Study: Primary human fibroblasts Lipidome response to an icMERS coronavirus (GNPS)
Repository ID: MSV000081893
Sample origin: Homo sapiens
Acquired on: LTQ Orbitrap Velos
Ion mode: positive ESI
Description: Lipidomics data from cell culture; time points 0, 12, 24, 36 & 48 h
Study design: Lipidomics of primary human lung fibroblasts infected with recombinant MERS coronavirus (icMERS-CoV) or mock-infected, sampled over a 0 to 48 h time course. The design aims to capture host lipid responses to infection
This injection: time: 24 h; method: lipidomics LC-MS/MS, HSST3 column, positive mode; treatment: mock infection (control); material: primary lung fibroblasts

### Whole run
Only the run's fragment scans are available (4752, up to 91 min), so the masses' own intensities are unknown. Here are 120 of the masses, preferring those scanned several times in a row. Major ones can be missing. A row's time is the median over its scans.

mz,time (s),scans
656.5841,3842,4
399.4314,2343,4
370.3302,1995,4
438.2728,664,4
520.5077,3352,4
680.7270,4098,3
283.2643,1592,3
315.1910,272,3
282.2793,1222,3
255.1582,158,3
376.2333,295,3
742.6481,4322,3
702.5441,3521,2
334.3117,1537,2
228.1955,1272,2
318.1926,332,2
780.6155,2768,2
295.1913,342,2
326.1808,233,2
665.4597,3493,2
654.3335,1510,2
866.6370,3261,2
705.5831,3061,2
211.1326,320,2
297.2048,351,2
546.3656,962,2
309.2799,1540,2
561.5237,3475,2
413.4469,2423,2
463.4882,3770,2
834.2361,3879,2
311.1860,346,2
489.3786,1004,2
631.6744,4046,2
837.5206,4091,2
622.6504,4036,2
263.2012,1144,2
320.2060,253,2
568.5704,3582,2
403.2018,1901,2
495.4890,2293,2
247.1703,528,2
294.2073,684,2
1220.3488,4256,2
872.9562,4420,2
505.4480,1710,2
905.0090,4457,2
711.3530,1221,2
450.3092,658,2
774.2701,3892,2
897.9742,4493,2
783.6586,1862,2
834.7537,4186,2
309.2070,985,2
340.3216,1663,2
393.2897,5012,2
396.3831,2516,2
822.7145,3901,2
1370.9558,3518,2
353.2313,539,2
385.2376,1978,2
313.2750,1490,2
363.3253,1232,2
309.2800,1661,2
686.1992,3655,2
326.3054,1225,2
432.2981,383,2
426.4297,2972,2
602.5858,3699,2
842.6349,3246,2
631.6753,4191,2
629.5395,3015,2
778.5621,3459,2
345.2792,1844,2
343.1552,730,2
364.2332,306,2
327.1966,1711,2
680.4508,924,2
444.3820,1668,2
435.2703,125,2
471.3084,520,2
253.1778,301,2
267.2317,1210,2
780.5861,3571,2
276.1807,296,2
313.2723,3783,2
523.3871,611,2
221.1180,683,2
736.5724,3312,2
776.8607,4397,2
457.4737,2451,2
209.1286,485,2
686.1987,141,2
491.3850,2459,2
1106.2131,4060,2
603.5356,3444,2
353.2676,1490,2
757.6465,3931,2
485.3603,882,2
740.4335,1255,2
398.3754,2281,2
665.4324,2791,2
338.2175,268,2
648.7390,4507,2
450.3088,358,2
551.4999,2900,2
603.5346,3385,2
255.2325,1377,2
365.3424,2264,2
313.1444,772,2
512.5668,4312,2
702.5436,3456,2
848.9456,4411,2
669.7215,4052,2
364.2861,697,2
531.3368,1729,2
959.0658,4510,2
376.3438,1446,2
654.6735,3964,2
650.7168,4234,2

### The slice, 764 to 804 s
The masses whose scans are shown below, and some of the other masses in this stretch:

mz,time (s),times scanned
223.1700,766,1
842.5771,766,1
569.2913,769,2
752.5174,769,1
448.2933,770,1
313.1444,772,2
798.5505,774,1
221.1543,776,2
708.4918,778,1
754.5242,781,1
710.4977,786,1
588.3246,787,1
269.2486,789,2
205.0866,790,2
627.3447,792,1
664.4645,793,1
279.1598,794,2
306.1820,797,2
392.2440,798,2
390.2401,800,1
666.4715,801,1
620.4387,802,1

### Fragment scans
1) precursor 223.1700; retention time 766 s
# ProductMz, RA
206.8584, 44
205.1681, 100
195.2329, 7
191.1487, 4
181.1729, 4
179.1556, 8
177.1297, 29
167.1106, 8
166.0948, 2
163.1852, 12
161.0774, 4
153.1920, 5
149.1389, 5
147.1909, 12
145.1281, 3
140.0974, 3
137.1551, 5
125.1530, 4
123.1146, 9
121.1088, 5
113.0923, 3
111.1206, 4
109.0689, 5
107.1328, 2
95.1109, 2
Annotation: Best ion formula, uncertain: C14H23O2+. This scan alone may not settle the call. Some main peaks are unassigned, so the spectrum may be mixed.

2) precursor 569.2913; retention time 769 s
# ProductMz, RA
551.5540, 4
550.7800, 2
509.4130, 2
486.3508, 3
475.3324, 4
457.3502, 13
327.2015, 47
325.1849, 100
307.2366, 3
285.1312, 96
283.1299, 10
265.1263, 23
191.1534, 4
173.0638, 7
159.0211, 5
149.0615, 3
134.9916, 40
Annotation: Best ion formula, uncertain: C36H41O6+. This scan alone may not settle the call. Some main peaks are unassigned, so the spectrum may be mixed.

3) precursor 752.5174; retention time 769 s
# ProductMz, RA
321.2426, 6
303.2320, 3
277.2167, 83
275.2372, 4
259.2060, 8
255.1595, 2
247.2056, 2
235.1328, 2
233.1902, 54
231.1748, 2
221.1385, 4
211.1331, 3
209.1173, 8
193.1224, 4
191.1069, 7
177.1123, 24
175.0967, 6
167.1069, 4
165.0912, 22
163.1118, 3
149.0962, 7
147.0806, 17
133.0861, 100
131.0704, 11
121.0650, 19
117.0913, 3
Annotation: Peaks explained: 277.2167 C18H29O2+, 133.0861 C6H13O3+. Tentatively CC(C)(C)CC(C)(C)c1ccc(OCCOCCOCCOCCOCCOCCOCCOCCOCCOCCOCCOCCO)cc1 or a related isomer (C38H70O13, [M+NH4]+).
Chance of each structure for C38H70O13 [M+NH4]+: CC(C)(C)CC(C)(C)c1ccc(OCCOCCOCCOCCOCCOCCOCCOCCOCCOCCOCCOCCO)cc1, p=0.32 | CCCCCCCCc1ccc(OCCOCCOCCOCCOCCOCCOCCOCCOCCOCCOCCOCCO)cc1, p=0.17 | something else, p=0.51

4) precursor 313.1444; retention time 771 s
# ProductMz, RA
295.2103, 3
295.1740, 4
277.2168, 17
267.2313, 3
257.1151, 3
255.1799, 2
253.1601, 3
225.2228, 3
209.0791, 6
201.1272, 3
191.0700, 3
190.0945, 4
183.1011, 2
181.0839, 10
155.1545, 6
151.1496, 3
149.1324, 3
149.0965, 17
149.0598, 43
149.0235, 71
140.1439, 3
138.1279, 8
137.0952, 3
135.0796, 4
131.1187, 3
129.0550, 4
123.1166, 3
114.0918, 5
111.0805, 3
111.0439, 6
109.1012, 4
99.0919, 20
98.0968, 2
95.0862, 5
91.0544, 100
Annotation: Tentatively Benzyl butyl phthalate, CCCCOC(=O)c1ccccc1C(=O)OCc1ccccc1 or a related isomer (C19H20O4, [M+H]+).
Chance of each structure for C19H20O4 [M+H]+: Benzyl butyl phthalate, CCCCOC(=O)c1ccccc1C(=O)OCc1ccccc1, p=0.44 | something else, p=0.56

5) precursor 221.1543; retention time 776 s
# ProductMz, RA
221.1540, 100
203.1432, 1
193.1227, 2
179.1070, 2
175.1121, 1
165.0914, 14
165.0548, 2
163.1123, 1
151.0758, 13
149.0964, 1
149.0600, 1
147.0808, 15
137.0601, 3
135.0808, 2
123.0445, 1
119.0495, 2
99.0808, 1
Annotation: Likely formula C14H20O2 ([M+H]+, ion C14H21O2+). Class: Organooxygen compounds.

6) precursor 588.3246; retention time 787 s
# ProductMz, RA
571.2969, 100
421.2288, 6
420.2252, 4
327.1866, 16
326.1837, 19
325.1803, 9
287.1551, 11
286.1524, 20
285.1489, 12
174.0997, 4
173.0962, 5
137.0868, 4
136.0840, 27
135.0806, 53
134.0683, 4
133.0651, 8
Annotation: Losses from the precursor: NH3 to 571.2969. Tentative formulas, best first: C29H47N3NaO8+, score 0.12.

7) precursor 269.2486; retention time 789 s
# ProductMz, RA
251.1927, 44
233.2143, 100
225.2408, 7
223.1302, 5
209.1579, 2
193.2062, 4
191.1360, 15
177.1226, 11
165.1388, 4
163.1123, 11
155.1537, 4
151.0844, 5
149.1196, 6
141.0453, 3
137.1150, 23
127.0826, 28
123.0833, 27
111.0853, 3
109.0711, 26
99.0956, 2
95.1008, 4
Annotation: Best ion formula, uncertain: C17H33O2+. This scan alone may not settle the call. Some main peaks are unassigned, so the spectrum may be mixed.

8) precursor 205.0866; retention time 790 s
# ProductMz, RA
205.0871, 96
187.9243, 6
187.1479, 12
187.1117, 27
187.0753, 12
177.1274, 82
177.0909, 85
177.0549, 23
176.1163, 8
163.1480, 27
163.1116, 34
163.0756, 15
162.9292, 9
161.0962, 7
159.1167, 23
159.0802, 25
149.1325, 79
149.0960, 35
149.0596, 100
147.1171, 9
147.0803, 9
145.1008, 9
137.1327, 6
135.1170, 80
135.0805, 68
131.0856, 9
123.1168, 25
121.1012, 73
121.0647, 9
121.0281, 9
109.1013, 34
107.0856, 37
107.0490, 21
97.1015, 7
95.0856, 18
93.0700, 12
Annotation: Losses from the precursor: CO to 177.0909, C2H4 to 177.0549, C2H2O to 163.0756, CH2O2 to 159.0802. Assigned ions: 177.0909 C11H13O2+, 149.0596 C9H9O2+, 135.0805 C9H11O+, 121.1012 C9H13+. Best ion formula, uncertain: C12H13O3+.
Chance of each structure for C12H14O4 [M+H-H2O]+: 4-(4-ethoxyphenyl)-4-oxobutanoic acid, CCOc1ccc(C(=O)CCC(=O)O)cc1, p=0.17 | something else, p=0.83

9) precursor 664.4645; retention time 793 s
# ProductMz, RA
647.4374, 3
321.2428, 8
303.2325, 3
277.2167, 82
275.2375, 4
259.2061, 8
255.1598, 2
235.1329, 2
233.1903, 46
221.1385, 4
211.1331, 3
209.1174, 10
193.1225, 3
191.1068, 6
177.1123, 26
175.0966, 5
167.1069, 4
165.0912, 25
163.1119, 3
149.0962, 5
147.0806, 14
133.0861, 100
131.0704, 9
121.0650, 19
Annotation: Tentatively Oxtoxynol-10, CC(C)(C)CC(C)(C)c1ccc(OCCOCCOCCOCCOCCOCCOCCOCCOCCOCCO)cc1 or a related isomer (C34H62O11, [M+NH4]+).
Chance of each structure for C34H62O11 [M+NH4]+: Oxtoxynol-10, CC(C)(C)CC(C)(C)c1ccc(OCCOCCOCCOCCOCCOCCOCCOCCOCCOCCO)cc1, p=0.32 | CCCCCCCCc1ccc(OCCOCCOCCOCCOCCOCCOCCOCCOCCOCCO)cc1, p=0.09 | CCCCCC(C)(C)c1ccc(OCCOCCOCCOCCOCCOCCOCCOCCOCCOCCO)cc1, p=0.03 | something else, p=0.56

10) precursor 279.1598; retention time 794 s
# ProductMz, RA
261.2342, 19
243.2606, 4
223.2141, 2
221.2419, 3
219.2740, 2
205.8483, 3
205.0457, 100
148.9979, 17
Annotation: Ion formula C16H23O4+; adduct and structure open. This scan alone may not settle the call. Some main peaks are unassigned, so the spectrum may be mixed.

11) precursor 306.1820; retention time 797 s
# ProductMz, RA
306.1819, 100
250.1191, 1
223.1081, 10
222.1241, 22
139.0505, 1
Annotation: Likely formula C16H23N3O3 ([M+H]+, ion C16H24N3O3+).

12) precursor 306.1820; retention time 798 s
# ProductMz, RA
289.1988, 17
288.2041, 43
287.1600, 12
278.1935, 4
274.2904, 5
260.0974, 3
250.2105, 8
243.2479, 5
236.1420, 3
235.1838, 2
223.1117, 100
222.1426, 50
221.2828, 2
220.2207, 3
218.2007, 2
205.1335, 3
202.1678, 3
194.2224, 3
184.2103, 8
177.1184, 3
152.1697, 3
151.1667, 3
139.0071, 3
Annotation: Best ion formula, uncertain: C16H24N3O3+. This scan alone may not settle the call.

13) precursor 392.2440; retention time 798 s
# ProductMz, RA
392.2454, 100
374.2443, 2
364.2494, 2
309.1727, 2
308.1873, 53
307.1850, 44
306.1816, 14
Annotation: Best ion formula, uncertain: C22H34NO5+. This scan alone may not settle the call.

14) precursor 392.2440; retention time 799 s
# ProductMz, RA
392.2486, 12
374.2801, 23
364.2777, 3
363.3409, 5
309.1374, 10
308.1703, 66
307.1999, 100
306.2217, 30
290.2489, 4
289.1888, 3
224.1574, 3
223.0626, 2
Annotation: Best ion formula, uncertain: C22H34NO5+. This scan alone may not settle the call. Some main peaks are unassigned, so the spectrum may be mixed.

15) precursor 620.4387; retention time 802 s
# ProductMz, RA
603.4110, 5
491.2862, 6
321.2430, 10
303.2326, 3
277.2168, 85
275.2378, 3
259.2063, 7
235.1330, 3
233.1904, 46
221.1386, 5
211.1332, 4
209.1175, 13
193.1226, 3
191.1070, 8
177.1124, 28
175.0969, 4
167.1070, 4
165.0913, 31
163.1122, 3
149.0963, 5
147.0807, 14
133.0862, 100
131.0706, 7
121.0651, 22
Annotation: Assigned ions: 277.2168 C18H29O2+, 233.1904 C16H25O+, 165.0913 C10H13O2+, 133.0862 C6H13O3+. Tentatively CCCCCCCCc1ccc(OCCOCCOCCOCCOCCOCCOCCOCCOCCO)cc1 or a related isomer (C32H58O10, [M+NH4]+).

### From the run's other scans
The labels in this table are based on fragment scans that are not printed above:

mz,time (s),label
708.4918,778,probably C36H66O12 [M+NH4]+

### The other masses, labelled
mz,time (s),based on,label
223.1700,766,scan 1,tentatively C14H23O2+ (the spectrum may be mixed)
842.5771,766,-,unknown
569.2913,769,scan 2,tentatively C36H41O6+ (the spectrum may be mixed)
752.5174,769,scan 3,"tentatively CC(C)(C)CC(C)(C)c1ccc(OCCOCCOCCOCCOCCOCCOCCOCCOCCOCCOCCOCCO)cc1 or an isomer, C38H70O13 [M+NH4]+, usually a lab contaminant"
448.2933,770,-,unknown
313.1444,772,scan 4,"tentatively Benzyl butyl phthalate or an isomer, C19H20O4 [M+H]+, usually a lab contaminant"
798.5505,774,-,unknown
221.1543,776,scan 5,probably C14H20O2 [M+H]+
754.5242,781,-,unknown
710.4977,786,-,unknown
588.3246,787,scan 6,unknown
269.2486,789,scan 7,tentatively C17H33O2+ (the spectrum may be mixed)
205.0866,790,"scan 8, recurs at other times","tentatively C12H13O3+ (perhaps background, or a peak's tail)"
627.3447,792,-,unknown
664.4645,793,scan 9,"tentatively Oxtoxynol-10 or an isomer, C34H62O11 [M+NH4]+, usually a lab contaminant"
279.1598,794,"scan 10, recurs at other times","probably C16H23O4+ (the spectrum may be mixed) (perhaps background, or a peak's tail)"
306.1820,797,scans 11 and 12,probably C16H23N3O3 [M+H]+
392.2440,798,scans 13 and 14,tentatively C22H34NO5+
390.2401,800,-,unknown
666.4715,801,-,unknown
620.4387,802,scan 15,"tentatively CCCCCCCCc1ccc(OCCOCCOCCOCCOCCOCCOCCOCCOCCO)cc1 or an isomer, C32H58O10 [M+NH4]+, usually a lab contaminant"